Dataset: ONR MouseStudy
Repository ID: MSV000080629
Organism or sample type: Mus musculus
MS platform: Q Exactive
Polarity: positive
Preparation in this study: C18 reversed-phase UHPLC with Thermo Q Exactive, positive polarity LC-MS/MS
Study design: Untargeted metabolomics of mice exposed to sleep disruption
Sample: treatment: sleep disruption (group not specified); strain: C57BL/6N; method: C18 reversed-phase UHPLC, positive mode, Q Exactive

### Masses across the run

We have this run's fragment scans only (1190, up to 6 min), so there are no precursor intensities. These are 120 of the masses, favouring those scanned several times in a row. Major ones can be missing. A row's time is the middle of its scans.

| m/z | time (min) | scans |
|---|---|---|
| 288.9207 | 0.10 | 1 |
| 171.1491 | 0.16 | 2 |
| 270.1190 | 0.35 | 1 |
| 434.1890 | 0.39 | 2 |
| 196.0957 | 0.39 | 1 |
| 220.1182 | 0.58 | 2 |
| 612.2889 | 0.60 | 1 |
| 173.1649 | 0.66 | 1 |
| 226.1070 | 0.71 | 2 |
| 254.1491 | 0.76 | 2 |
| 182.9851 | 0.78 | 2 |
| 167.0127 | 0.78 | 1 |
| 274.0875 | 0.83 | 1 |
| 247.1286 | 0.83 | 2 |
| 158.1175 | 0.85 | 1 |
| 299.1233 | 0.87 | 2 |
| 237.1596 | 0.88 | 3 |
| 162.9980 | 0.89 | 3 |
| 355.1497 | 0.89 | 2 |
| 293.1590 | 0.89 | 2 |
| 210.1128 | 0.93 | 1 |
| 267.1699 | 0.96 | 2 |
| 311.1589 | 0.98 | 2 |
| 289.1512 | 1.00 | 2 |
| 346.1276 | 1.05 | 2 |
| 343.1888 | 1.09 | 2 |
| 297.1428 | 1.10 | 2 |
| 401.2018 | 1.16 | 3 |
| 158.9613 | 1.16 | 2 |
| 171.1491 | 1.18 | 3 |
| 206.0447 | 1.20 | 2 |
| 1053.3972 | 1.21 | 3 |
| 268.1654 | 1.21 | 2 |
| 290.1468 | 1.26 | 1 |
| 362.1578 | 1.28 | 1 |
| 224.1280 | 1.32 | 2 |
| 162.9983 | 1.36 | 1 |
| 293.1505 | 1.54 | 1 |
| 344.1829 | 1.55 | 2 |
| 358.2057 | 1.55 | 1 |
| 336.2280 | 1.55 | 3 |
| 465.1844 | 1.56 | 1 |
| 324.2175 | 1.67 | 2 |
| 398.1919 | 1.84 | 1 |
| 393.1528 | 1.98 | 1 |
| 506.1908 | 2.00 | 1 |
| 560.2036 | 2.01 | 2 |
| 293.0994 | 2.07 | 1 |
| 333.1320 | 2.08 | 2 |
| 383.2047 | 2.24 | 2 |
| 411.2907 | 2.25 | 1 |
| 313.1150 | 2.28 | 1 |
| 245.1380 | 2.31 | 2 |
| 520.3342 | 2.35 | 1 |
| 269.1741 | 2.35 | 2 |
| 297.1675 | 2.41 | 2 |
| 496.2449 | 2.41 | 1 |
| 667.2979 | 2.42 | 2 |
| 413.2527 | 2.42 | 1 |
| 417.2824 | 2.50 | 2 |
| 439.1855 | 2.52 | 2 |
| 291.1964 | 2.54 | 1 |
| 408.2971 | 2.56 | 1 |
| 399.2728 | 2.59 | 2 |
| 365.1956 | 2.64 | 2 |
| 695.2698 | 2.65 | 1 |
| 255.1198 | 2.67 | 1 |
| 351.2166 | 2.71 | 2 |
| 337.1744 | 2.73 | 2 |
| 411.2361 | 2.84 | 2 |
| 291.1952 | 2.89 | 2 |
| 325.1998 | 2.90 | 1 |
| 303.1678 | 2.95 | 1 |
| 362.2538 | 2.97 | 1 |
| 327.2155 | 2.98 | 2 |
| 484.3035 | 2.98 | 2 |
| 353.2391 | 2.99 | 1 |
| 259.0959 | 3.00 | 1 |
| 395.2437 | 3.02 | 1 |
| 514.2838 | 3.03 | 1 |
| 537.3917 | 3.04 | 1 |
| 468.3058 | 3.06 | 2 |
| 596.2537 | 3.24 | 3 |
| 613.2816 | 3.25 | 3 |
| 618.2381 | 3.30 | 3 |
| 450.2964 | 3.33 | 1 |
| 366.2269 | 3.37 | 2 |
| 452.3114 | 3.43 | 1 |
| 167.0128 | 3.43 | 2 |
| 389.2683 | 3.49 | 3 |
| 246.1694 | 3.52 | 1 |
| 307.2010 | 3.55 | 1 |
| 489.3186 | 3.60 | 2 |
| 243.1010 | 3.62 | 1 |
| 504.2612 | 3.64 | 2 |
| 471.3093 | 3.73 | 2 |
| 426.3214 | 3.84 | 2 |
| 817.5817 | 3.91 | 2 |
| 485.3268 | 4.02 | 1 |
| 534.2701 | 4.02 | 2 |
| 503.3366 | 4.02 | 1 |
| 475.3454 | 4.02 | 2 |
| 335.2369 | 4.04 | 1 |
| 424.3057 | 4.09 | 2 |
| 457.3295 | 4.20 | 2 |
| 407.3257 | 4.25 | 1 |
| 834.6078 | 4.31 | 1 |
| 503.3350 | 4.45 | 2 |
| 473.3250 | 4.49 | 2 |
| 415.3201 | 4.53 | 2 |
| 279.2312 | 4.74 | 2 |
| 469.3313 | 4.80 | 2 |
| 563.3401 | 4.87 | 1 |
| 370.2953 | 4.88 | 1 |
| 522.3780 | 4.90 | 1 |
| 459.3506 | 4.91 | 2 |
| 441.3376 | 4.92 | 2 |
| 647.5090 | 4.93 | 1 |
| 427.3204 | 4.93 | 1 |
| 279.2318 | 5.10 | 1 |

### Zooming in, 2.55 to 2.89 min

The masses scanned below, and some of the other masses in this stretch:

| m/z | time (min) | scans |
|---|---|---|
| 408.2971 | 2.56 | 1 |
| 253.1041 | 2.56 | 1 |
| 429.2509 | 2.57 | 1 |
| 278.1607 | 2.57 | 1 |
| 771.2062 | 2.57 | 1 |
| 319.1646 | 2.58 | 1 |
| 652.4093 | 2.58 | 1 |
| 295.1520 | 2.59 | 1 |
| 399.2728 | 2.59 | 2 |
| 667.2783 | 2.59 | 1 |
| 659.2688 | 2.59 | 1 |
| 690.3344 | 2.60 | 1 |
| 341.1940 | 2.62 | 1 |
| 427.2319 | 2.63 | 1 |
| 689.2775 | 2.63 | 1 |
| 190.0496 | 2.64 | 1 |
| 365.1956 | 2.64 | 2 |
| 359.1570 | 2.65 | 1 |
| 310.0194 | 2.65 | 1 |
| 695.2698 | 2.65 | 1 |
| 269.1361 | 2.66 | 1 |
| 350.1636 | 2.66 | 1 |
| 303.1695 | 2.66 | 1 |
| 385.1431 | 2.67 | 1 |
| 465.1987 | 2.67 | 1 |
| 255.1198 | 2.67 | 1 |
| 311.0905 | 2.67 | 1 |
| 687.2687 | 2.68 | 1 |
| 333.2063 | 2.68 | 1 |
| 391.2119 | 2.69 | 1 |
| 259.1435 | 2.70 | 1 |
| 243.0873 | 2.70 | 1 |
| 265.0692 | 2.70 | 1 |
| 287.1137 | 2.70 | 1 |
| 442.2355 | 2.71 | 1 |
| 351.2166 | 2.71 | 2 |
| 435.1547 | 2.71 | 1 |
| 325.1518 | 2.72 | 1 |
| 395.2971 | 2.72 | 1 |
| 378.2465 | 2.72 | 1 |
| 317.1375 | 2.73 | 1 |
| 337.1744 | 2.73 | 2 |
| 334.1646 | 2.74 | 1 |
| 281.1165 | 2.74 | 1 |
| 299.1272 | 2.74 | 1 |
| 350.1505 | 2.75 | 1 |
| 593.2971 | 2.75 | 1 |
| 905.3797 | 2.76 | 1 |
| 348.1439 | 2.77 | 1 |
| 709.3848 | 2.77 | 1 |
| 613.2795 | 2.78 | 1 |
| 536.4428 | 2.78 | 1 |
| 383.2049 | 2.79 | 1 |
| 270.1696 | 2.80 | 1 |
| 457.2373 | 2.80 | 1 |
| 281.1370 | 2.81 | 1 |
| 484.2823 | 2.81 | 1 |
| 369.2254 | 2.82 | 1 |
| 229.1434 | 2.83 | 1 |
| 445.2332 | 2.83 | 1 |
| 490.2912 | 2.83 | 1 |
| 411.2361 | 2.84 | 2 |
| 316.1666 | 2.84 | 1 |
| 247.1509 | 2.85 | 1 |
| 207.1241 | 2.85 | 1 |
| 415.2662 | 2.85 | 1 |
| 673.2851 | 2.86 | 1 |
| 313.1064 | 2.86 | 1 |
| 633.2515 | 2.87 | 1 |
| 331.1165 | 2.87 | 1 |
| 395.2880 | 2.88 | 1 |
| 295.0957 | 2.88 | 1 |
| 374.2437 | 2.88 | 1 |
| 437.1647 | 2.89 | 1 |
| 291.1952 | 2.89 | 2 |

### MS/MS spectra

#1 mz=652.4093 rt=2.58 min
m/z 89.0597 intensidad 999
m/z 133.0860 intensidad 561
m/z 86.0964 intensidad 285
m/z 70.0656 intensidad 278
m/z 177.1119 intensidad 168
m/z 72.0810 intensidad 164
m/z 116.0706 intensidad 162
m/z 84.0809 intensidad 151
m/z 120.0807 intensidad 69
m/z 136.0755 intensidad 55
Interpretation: Low-mass fragments fit 120.0807 C8H10N+, 116.0706 C5H10NO2+, 89.0597 C4H9O2+, 86.0964 C5H12N+, 84.0809 C5H10N+, 72.0810 C4H10N+, 70.0656 C4H8N+. No confident formula. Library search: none.

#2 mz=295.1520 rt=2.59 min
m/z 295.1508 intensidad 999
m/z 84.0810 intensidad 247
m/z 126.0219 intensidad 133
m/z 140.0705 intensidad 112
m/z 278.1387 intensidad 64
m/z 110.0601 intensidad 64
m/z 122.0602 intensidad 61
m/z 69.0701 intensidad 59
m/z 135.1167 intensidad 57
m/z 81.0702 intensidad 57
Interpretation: Low-mass fragments fit 135.1167 C10H15+, 84.0810 C5H10N+, 81.0702 C6H9+, 69.0701 C5H9+. No confident formula. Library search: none.

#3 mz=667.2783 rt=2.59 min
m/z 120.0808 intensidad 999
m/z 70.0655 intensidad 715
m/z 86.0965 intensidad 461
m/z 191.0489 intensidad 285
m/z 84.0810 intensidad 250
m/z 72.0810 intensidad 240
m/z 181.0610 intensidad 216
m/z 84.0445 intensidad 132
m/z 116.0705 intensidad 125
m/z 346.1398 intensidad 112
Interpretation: Low-mass fragments fit 120.0808 C8H10N+, 116.0705 C5H10NO2+, 86.0965 C5H12N+, 84.0810 C5H10N+, 84.0445 C4H6NO+, 72.0810 C4H10N+, 70.0655 C4H8N+. No confident formula. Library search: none.

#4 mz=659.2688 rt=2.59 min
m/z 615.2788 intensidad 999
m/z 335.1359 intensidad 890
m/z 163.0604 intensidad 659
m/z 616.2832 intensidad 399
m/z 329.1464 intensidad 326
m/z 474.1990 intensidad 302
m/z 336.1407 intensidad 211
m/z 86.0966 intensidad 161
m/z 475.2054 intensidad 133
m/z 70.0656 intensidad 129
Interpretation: Best ion formula, uncertain: C33H40N4NaO9+. Another ion of the same compound would help confirm this.
Annotated peaks: 70.0656: C4H8N+ | 86.0966: C5H12N+ | 474.1990: C25H29N3NaO5+ | 615.2788: C32H40N4NaO7+ (CO2 lost)

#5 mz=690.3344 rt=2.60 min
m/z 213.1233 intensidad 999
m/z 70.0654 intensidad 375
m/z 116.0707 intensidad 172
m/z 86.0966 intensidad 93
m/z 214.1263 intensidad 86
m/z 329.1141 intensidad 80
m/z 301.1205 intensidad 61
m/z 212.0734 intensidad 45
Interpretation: Composition C30H52N5O11S+; not identified further.
Annotated peaks: 70.0654: C4H8N+ | 86.0966: C5H12N+ | 116.0707: C5H10NO2+ | 212.0734: C10H14NO2S+ | 213.1233: C10H17N2O3+

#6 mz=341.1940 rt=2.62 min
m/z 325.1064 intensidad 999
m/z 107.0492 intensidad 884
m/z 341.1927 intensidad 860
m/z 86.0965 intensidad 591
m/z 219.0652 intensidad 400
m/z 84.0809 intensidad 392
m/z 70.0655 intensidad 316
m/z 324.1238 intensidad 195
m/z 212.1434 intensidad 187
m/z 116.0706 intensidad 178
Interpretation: Low-mass fragments fit 116.0706 C5H10NO2+, 86.0965 C5H12N+, 84.0809 C5H10N+, 70.0655 C4H8N+. No confident formula. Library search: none.

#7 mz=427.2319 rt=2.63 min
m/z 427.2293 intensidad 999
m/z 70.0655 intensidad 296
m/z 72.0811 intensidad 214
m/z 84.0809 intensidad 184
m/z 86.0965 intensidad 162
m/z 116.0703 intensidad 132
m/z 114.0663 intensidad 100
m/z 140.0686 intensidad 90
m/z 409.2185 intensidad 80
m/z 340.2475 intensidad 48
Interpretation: Low-mass fragments fit 116.0703 C5H10NO2+, 86.0965 C5H12N+, 84.0809 C5H10N+, 72.0811 C4H10N+, 70.0655 C4H8N+. No confident formula. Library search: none.

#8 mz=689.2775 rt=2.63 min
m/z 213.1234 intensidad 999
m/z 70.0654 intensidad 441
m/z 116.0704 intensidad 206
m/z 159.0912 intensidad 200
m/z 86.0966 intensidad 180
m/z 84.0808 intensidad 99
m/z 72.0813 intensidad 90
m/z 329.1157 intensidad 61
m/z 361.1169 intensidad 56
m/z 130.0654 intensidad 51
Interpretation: Low-mass fragments fit 159.0912 C10H11N2+, 130.0654 C9H8N+, 116.0704 C5H10NO2+, 86.0966 C5H12N+, 84.0808 C5H10N+, 72.0813 C4H10N+, 70.0654 C4H8N+. No confident formula. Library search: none.

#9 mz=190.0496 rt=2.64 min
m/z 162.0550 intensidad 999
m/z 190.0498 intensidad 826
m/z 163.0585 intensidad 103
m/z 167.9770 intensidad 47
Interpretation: Tentatively Kynurenic acid, O=C(O)c1cc(=O)c2ccccc2[nH]1 (C10H7NO3, [M+H]+). Class: Quinolines and derivatives.
Annotated peaks: 162.0550: C9H8NO2+ (CO lost) | 190.0498: C10H8NO3+ precursor
Candidates for C10H7NO3 [M+H]+, with the chance of each: Kynurenic acid, O=C(O)c1cc(=O)c2ccccc2[nH]1, p=55% | 8-hydroxy-2-quinolinecarboxylic acid, O=C(O)c1ccc2cccc(O)c2n1, p=5% | not listed, p=40%

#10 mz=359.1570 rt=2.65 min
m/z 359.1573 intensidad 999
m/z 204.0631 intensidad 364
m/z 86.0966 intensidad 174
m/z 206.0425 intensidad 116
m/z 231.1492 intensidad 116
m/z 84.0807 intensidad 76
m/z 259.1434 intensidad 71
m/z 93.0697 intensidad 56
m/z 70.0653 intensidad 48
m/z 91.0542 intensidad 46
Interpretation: Likely formula C17H24N2O5 ([M+Na]+, ion C17H24N2NaO5+). A better scan would help confirm this.
Annotated peaks: 70.0653: C4H8N+ | 84.0807: C5H10N+ | 86.0966: C5H12N+ | 91.0542: C7H7+ | 93.0697: C7H9+ | 204.0631: C9H11NNaO3+ | 206.0425: C8H9NNaO4+ | 231.1492: C14H19N2O+ | 359.1573: C17H24N2NaO5+ precursor

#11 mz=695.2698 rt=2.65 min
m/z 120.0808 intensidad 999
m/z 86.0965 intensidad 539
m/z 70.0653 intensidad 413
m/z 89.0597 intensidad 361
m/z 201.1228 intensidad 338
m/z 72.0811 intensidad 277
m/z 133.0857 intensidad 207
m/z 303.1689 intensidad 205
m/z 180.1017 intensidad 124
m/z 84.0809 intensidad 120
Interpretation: Low-mass fragments fit 120.0808 C8H10N+, 89.0597 C4H9O2+, 86.0965 C5H12N+, 84.0809 C5H10N+, 72.0811 C4H10N+, 70.0653 C4H8N+. Ranked ion formulas (unconfirmed): C25H47N2O20+, score 0.20. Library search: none.

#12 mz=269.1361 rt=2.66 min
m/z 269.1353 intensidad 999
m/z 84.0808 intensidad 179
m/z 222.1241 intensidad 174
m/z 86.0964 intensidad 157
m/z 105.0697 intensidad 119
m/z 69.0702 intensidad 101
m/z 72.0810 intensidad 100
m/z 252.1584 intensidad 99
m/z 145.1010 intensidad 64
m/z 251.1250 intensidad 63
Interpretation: Losses from the precursor: H2O to 251.1250. Low-mass fragments fit 145.1010 C11H13+, 105.0697 C8H9+, 86.0964 C5H12N+, 84.0808 C5H10N+, 72.0810 C4H10N+, 69.0702 C5H9+. No confident formula. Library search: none.

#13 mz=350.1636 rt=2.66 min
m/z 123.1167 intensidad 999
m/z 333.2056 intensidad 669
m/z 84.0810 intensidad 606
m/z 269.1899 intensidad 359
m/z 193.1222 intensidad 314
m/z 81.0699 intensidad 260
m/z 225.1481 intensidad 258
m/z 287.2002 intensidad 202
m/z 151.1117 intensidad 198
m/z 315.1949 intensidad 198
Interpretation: Low-mass fragments fit 123.1167 C9H15+, 84.0810 C5H10N+, 81.0699 C6H9+. No confident formula. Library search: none.

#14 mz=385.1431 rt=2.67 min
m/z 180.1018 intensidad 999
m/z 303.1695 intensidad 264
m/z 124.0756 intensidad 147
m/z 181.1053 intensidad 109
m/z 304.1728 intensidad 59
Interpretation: Ranked ion formulas (unconfirmed): C17H25N2O6S+, score 0.16. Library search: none.

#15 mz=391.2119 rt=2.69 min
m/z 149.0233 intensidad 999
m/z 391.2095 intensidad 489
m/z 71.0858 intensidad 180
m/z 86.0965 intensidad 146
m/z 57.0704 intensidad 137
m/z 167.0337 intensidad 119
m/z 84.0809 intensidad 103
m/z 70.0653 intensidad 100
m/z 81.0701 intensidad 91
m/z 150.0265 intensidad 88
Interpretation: Low-mass fragments fit 86.0965 C5H12N+, 84.0809 C5H10N+, 81.0701 C6H9+, 71.0858 C5H11+, 70.0653 C4H8N+, 57.0704 C4H9+. No confident formula. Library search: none.

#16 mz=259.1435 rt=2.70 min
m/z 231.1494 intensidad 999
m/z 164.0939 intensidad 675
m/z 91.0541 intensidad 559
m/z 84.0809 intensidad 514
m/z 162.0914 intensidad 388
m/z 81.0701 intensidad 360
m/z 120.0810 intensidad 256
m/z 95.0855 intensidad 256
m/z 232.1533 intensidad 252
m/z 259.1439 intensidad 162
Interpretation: Losses from the precursor: CO to 231.1494. Ranked ion formulas (unconfirmed): C15H19N2O2+, score 0.53. Top candidate: [M+H]+ of C15H18N2O2. Assuming C15H19N2O2+: fragment formulas: 231.1494 C14H19N2O+, 162.0914 C10H12NO+, 120.0810 C8H10N+, 95.0855 C7H11+, 91.0541 C7H7+, 84.0809 C5H10N+, 81.0701 C6H9+. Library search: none.

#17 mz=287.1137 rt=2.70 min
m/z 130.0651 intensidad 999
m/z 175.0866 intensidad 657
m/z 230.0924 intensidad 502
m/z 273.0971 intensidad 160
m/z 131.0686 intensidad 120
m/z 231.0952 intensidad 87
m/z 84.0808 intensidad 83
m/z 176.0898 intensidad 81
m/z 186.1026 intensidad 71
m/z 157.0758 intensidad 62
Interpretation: Best ion formula, uncertain: C14H15N4O3+.
Annotated peaks: 84.0808: C5H10N+ | 130.0651: C9H8N+ | 157.0758: C10H9N2+ | 175.0866: C10H11N2O+ | 186.1026: C11H12N3+ | 230.0924: C12H12N3O2+ (C2H3NO lost) | 273.0971: C13H13N4O3+ (CH2 lost)

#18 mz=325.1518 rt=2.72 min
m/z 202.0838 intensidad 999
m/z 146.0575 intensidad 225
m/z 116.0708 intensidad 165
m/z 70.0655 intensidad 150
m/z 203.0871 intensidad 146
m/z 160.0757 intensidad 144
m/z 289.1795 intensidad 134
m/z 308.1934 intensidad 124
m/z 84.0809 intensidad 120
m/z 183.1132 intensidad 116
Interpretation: Composition C17H22N2NaO3+; not identified further. Another ion of the same compound would help confirm this.
Annotated peaks: 70.0655: C4H8N+ | 84.0809: C5H10N+ | 116.0708: C5H10NO2+ | 146.0575: C7H9NNaO+ | 160.0757: C10H10NO+ | 202.0838: C10H13NNaO2+

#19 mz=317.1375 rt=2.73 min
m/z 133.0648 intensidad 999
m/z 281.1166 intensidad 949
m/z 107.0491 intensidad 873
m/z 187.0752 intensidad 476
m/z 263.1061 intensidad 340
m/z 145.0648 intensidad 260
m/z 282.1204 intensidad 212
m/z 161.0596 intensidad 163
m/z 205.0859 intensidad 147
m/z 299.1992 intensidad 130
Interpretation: Likely formula C18H20O5 ([M+H]+, ion C18H21O5+).
Annotated peaks: 107.0491: C7H7O+ | 133.0648: C9H9O+ | 145.0648: C10H9O+ | 161.0596: C10H9O2+ | 187.0752: C12H11O2+ | 205.0859: C12H13O3+ | 263.1061: C18H15O2+ (3 H2O lost) | 281.1166: C18H17O3+ (2 H2O lost)

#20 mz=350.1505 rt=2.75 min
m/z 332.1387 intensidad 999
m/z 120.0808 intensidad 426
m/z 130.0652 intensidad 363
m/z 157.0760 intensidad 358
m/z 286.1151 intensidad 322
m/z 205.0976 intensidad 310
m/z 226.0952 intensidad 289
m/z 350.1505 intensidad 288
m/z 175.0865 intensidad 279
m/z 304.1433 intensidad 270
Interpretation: Likely formula C20H19N3O3 ([M+H]+, ion C20H20N3O3+).
Annotated peaks: 120.0808: C8H10N+ | 130.0652: C9H8N+ | 157.0760: C10H9N2+ | 175.0865: C10H11N2O+ | 205.0976: C11H13N2O2+ | 304.1433: C19H18N3O+ (CH2O2 lost) | 332.1387: C20H18N3O2+ (H2O lost) | 350.1505: C20H20N3O3+ precursor
Candidates for C20H19N3O3 [M+H]+, with the chance of each: O=C1NC(Cc2ccccc2)C(=O)N2C1CC1(O)c3ccccc3NC21, p=50% | O=C1NC(Cc2cn(O)c3ccccc23)C(=O)NC1Cc1ccccc1, p=6% | not listed, p=44%

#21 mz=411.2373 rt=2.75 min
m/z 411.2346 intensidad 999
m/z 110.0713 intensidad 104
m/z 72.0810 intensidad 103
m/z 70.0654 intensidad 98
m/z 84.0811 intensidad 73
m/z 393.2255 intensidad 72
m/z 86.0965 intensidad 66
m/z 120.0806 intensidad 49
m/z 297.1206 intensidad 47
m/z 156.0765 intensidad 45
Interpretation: Losses from the precursor: H2O to 393.2255. Low-mass fragments fit 120.0806 C8H10N+, 86.0965 C5H12N+, 84.0811 C5H10N+, 72.0810 C4H10N+, 70.0654 C4H8N+. No confident formula. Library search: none.

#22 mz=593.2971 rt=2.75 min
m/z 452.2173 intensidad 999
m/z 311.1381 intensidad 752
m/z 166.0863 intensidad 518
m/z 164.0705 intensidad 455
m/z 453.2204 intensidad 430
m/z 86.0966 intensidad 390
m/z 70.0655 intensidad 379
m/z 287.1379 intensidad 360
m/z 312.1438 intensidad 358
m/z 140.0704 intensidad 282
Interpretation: Likely formula C32H40N4O7 ([M+H]+, ion C32H41N4O7+). Class: Tetrapyrroles and derivatives.
Annotated peaks: 70.0655: C4H8N+ | 86.0966: C5H12N+ | 140.0704: C7H10NO2+ | 164.0705: C9H10NO2+ | 166.0863: C9H12NO2+ | 287.1379: C16H19N2O3+ | 311.1381: C18H19N2O3+ | 452.2173: C25H30N3O5+

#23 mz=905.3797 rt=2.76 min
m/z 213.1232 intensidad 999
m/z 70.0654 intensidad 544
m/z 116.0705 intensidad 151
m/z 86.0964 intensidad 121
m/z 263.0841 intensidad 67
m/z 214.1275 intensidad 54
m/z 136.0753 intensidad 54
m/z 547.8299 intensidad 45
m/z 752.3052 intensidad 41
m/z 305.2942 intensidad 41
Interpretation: Low-mass fragments fit 116.0705 C5H10NO2+, 86.0964 C5H12N+, 70.0654 C4H8N+. No confident formula. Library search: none.

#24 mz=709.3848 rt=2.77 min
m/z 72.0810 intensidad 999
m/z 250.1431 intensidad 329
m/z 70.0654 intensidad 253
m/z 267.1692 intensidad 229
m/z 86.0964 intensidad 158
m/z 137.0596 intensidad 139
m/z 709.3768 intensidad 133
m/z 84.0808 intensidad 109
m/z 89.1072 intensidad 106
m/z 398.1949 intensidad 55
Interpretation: Low-mass fragments fit 89.1072 C4H13N2+, 86.0964 C5H12N+, 84.0808 C5H10N+, 72.0810 C4H10N+, 70.0654 C4H8N+. No confident formula. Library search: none.

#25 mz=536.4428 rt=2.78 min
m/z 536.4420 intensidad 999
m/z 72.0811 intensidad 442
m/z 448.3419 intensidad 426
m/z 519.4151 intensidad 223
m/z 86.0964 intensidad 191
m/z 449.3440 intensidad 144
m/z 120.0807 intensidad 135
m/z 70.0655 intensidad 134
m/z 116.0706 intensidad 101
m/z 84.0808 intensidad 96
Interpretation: Composition C31H58N3O4+; not identified further.
Annotated peaks: 70.0655: C4H8N+ | 72.0811: C4H10N+ | 84.0808: C5H10N+ | 86.0964: C5H12N+ | 116.0706: C5H10NO2+ | 120.0807: C8H10N+ | 448.3419: C27H46NO4+ (C4H12N2 lost) | 519.4151: C31H55N2O4+ (NH3 lost) | 536.4420: C31H58N3O4+ precursor

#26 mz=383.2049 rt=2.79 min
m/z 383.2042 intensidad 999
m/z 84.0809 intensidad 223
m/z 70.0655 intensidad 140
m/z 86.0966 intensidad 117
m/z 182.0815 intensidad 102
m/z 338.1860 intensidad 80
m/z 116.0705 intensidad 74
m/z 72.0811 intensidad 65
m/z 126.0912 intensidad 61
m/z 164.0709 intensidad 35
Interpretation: Low-mass fragments fit 116.0705 C5H10NO2+, 86.0966 C5H12N+, 84.0809 C5H10N+, 72.0811 C4H10N+, 70.0655 C4H8N+. Ranked ion formulas (unconfirmed): C14H32N4O6P+, score 0.17. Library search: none.

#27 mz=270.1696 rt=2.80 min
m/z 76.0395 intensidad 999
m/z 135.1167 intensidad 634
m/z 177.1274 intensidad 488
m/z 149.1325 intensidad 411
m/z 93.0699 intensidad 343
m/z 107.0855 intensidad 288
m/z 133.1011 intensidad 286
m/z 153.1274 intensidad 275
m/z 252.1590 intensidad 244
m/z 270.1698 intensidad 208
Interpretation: Likely formula C14H23NO4 ([M+H]+, ion C14H24NO4+).
Annotated peaks: 76.0395: C2H6NO2+ | 93.0699: C7H9+ | 107.0855: C8H11+ | 133.1011: C10H13+ | 135.1167: C10H15+ | 149.1325: C11H17+ | 153.1274: C10H17O+ | 177.1274: C12H17O+ (C2H7NO3 lost) | 252.1590: C14H22NO3+ (H2O lost) | 270.1698: C14H24NO4+ precursor
Candidates for C14H23NO4 [M+H]+, with the chance of each: CCCCCC1C(=O)CCC1CC(=O)NCC(=O)O (in silico), p=12% | not listed, p=88%

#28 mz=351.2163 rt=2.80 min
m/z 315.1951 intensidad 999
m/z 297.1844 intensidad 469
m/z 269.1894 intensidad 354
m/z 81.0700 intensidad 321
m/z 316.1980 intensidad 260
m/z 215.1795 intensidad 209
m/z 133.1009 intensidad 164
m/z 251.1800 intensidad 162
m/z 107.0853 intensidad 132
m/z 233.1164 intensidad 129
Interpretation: Losses from the precursor: 2 H2O to 315.1951, 3 H2O to 297.1844. Low-mass fragments fit 133.1009 C10H13+, 107.0853 C8H11+, 81.0700 C6H9+. No confident formula. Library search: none.

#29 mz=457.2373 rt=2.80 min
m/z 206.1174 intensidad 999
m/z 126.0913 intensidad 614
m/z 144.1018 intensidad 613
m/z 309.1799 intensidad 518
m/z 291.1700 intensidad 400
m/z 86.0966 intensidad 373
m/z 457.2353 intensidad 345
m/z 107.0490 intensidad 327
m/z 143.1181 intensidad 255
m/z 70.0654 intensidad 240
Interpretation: Low-mass fragments fit 86.0966 C5H12N+, 70.0654 C4H8N+. Ranked ion formulas (unconfirmed): C18H37N2O11+, score 0.14. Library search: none.

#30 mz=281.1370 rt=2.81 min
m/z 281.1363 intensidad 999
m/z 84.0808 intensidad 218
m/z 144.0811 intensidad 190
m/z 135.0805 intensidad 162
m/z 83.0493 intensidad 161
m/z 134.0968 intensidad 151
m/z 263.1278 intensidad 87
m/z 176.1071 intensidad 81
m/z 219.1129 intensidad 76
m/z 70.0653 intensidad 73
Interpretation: Losses from the precursor: H2O to 263.1278, C6H10O4 to 135.0805. Low-mass fragments fit 144.0811 C10H10N+, 134.0968 C9H12N+, 84.0808 C5H10N+, 70.0653 C4H8N+. No confident formula. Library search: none.

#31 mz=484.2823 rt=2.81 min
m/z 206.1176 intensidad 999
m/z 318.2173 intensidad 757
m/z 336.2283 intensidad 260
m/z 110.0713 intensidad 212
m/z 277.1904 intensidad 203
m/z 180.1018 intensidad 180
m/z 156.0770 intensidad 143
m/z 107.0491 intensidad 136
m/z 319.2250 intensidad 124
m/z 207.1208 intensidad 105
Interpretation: Tentatively CC(=O)NCCCCN(CCCNC(=O)CCc1ccc(O)cc1)C(=O)CCc1ccc(O)cc1 (C27H37N3O5, [M+H]+). A better scan would help confirm this.
Annotated peaks: 107.0491: C7H7O+ | 110.0713: C5H8N3+ | 156.0770: C6H10N3O2+ | 180.1018: C10H14NO2+ | 206.1176: C12H16NO2+ | 277.1904: C16H25N2O2+ | 318.2173: C18H28N3O2+ | 336.2283: C18H30N3O3+
Candidates for C27H37N3O5 [M+H]+, with the chance of each: CC(=O)NCCCCN(CCCNC(=O)CCc1ccc(O)cc1)C(=O)CCc1ccc(O)cc1, p=57% | not listed, p=43%

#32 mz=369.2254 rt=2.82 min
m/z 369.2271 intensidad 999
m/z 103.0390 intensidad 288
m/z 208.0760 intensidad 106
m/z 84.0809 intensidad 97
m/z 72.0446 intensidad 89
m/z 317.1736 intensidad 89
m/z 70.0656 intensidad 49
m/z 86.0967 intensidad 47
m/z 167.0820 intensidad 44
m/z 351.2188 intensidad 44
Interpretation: Low-mass fragments fit 103.0390 C4H7O3+, 86.0967 C5H12N+, 84.0809 C5H10N+, 72.0446 C3H6NO+, 70.0656 C4H8N+. No confident formula. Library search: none.

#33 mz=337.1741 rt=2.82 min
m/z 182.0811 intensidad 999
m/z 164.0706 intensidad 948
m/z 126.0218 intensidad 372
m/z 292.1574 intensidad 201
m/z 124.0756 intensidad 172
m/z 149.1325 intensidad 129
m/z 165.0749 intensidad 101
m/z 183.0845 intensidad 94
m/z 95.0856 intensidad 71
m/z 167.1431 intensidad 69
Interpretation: Best ion formula, uncertain: C17H25N2O5+. A better scan would help confirm this.
Annotated peaks: 95.0856: C7H11+ | 124.0756: C7H10NO+ | 149.1325: C11H17+ | 164.0706: C9H10NO2+ | 167.1431: C11H19O+ | 182.0811: C9H12NO3+

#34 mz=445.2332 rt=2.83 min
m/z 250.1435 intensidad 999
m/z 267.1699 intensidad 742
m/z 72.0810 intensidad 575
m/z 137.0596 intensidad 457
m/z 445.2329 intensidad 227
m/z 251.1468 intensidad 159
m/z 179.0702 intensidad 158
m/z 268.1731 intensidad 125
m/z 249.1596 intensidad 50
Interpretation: Tentatively JBIR-94, COc1cc(CCC(=O)NCCCCNC(=O)CCc2ccc(O)c(OC)c2)ccc1O (C24H32N2O6, [M+H]+). Class: Phenols.
Annotated peaks: 72.0810: C4H10N+ | 137.0596: C8H9O2+ | 179.0702: C10H11O3+ | 249.1596: C14H21N2O2+ | 250.1435: C14H20NO3+ | 267.1699: C14H23N2O3+ | 445.2329: C24H33N2O6+ precursor
Candidates for C24H32N2O6 [M+H]+, with the chance of each: JBIR-94, COc1cc(CCC(=O)NCCCCNC(=O)CCc2ccc(O)c(OC)c2)ccc1O, p=70% | not listed, p=30%

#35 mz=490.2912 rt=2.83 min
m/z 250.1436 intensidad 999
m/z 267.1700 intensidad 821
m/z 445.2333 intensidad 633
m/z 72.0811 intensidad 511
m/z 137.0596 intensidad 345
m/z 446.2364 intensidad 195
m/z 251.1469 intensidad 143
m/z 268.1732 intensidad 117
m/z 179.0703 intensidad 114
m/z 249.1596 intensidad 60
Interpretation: Best ion formula, uncertain: C26H40N3O6+.
Annotated peaks: 72.0811: C4H10N+ | 137.0596: C8H9O2+ | 179.0703: C10H11O3+ | 249.1596: C14H21N2O2+ | 250.1436: C14H20NO3+ | 267.1700: C14H23N2O3+ | 445.2333: C24H33N2O6+ (C2H7N lost)

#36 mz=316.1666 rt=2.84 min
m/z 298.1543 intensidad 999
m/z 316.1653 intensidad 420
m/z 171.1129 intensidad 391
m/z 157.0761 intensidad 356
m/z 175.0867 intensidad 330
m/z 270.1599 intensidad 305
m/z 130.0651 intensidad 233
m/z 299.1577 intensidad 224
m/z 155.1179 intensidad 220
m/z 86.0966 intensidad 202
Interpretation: Level 3: C17H21N3O3 | [M+H]+ | C1(=O)NC(CC(C)C)C(=O)N2C1CC1(O)c3ccccc3NC21 or isomer. Belongs to Indoles and derivatives.
Annotated peaks: 86.0966: C5H12N+ | 130.0651: C9H8N+ | 155.1179: C8H15N2O+ | 157.0761: C10H9N2+ | 171.1129: C8H15N2O2+ | 175.0867: C10H11N2O+ | 270.1599: C16H20N3O+ (CH2O2 lost) | 298.1543: C17H20N3O2+ (H2O lost) | 316.1653: C17H22N3O3+ precursor

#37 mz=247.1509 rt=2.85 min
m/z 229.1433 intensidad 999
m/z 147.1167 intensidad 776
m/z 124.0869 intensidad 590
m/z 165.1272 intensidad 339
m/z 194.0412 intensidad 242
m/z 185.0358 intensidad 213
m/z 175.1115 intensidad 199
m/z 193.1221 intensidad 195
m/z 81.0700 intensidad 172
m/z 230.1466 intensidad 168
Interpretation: Likely formula C12H22O5 ([M+H]+, ion C12H23O5+).
Annotated peaks: 81.0700: C6H9+ | 147.1167: C11H15+ | 165.1272: C11H17O+ | 175.1115: C12H15O+ | 193.1221: C12H17O2+ (3 H2O lost) | 229.1433: C12H21O4+ (H2O lost)

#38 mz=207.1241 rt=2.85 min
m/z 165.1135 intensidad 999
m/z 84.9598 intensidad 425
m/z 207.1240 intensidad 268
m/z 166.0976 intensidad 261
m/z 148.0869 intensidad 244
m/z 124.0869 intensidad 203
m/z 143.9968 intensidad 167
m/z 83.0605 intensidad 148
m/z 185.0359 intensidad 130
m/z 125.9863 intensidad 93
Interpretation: Composition C10H15N4O+; not identified further.
Annotated peaks: 83.0605: C4H7N2+ | 124.0869: C6H10N3+ (C4H5NO lost) | 148.0869: C8H10N3+ (C2H5NO lost) | 165.1135: C8H13N4+ (C2H2O lost) | 166.0976: C8H12N3O+ (C2H3N lost) | 207.1240: C10H15N4O+ precursor

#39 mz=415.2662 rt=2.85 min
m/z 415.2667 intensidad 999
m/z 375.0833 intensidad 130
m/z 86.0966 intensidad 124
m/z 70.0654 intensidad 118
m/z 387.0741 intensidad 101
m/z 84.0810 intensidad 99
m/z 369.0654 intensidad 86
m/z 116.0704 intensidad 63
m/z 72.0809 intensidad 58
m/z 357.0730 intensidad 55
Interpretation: Low-mass fragments fit 116.0704 C5H10NO2+, 86.0966 C5H12N+, 84.0810 C5H10N+, 72.0809 C4H10N+, 70.0654 C4H8N+. No confident formula. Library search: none.

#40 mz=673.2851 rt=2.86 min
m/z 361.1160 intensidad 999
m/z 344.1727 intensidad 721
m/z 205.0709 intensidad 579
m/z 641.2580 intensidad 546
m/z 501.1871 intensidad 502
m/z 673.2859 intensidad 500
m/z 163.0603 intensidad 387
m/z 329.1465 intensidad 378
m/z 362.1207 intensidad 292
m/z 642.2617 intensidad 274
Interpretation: Best ion formula, uncertain: C34H42N4NaO9+. A better scan would help confirm this.
Annotated peaks: 344.1727: C20H23N3NaO+ | 641.2580: C33H38N4NaO8+ (CH4O lost) | 642.2617: C33H39N4NaO8+• | 673.2859: C34H42N4NaO9+ precursor

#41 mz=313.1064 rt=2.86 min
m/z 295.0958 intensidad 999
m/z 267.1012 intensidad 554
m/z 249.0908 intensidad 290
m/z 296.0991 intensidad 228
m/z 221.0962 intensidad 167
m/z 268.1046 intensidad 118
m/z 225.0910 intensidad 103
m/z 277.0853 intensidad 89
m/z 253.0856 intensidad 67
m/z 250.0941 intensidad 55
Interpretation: Likely formula C18H16O5 ([M+H]+, ion C18H17O5+).
Annotated peaks: 221.0962: C16H13O+ (C2H4O4 lost) | 225.0910: C15H13O2+ (C3H4O3 lost) | 249.0908: C17H13O2+ (CH2O2 + H2O lost) | 253.0856: C16H13O3+ (C2H4O2 lost) | 267.1012: C17H15O3+ (CH2O2 lost) | 277.0853: C18H13O3+ (2 H2O lost) | 295.0958: C18H15O4+ (H2O lost)

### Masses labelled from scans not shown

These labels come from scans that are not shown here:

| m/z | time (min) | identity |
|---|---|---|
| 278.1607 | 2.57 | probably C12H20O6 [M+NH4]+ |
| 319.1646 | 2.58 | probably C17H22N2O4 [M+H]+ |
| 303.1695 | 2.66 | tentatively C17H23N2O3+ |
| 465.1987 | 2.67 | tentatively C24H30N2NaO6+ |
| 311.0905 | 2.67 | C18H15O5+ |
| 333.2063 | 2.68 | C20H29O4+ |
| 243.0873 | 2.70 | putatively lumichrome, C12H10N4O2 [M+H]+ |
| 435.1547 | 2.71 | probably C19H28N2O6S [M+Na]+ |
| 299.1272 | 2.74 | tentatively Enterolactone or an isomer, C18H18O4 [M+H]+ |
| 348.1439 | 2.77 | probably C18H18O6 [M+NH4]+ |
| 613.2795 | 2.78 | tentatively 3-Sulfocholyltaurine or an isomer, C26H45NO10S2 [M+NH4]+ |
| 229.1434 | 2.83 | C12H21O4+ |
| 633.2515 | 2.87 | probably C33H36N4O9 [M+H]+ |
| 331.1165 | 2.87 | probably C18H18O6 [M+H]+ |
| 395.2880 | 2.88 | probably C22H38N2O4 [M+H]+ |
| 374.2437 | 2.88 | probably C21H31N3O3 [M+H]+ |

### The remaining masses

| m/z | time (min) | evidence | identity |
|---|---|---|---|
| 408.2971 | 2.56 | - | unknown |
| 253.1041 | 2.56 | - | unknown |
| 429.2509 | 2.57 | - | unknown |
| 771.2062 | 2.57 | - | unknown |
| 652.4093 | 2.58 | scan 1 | unknown |
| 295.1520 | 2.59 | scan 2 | unknown |
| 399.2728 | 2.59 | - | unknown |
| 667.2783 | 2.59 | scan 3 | unknown |
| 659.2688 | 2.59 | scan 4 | tentatively C33H40N4NaO9+ |
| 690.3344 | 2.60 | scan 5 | C30H52N5O11S+ |
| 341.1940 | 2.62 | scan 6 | unknown |
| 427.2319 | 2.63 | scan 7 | unknown |
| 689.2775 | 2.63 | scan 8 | unknown |
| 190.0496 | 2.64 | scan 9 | tentatively Kynurenic acid, C10H7NO3 [M+H]+ |
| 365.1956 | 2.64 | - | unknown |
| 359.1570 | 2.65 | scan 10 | probably C17H24N2O5 [M+Na]+ |
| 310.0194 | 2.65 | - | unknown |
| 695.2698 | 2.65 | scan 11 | unknown |
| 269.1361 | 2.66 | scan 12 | unknown |
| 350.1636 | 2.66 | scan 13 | unknown |
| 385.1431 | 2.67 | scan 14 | unknown |
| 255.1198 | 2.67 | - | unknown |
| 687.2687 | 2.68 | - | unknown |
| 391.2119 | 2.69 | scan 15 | unknown |
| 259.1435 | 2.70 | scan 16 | unknown |
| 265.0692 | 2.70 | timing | probably [M+Na]+ of the molecule that gives 243.0873 (putatively lumichrome) |
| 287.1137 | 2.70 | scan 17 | tentatively C14H15N4O3+ |
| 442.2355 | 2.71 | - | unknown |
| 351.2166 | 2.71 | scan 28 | unknown |
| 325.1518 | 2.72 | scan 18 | probably C17H22N2NaO3+ |
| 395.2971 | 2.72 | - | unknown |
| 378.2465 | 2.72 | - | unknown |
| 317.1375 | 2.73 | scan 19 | probably C18H20O5 [M+H]+ |
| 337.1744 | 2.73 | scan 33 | tentatively C17H25N2O5+ |
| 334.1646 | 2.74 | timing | probably [M+NH4]+ of the molecule that gives 317.1375 (C18H20O5) |
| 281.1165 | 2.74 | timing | probably [M+H-H2O]+ of the molecule that gives 299.1272 (tentatively Enterolactone or an isomer) |
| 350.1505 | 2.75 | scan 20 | probably C20H19N3O3 [M+H]+ |
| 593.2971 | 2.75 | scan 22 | probably C32H40N4O7 [M+H]+ |
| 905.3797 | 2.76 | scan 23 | unknown |
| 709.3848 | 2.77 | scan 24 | unknown |
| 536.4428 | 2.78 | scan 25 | C31H58N3O4+ |
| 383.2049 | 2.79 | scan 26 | unknown |
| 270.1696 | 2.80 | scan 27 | probably C14H23NO4 [M+H]+ |
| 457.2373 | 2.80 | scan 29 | unknown |
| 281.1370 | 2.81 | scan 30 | unknown |
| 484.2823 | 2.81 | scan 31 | tentatively CC(=O)NCCCCN(CCCNC(=O)CCc1ccc(O)cc1)C(=O)CCc1ccc(O)cc1, C27H37N3O5 [M+H]+ |
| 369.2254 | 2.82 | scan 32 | unknown |
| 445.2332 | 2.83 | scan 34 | tentatively JBIR-94, C24H32N2O6 [M+H]+ |
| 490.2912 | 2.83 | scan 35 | tentatively C26H40N3O6+ |
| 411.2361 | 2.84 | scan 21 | unknown |
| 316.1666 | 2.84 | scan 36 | tentatively CC(C)CC1NC(=O)C2CC3(O)c4ccccc4NC3N2C1=O or an isomer, C17H21N3O3 [M+H]+ |
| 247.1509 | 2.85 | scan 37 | probably C12H22O5 [M+H]+ |
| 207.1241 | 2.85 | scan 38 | C10H15N4O+ |
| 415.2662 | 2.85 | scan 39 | unknown |
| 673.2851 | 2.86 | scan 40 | tentatively C34H42N4NaO9+ |
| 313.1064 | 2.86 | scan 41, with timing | probably [M+H-H2O]+ of the molecule that gives 331.1165 (C18H18O6) |
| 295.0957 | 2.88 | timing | probably [M+H-2H2O]+ of the molecule that gives 331.1165 (C18H18O6) |
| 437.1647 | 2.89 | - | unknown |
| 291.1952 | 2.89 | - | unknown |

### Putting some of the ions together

- At 2.70 min, 2 masses probably come from one molecule, putatively lumichrome (C12H10N4O2): 243.0873 [M+H]+ and 265.0692 [M+Na]+.
- At 2.73 min, 2 masses probably come from one molecule, C18H20O5: 317.1375 [M+H]+ and 334.1646 [M+NH4]+.
- At 2.74 min, 2 masses probably come from one molecule, tentatively Enterolactone or an isomer (C18H18O4): 299.1272 [M+H]+ and 281.1165 [M+H-H2O]+.
- At 2.87 min, 3 masses probably come from one molecule, C18H18O6: 331.1165 [M+H]+, 313.1064 [M+H-H2O]+ and 295.0957 [M+H-2H2O]+.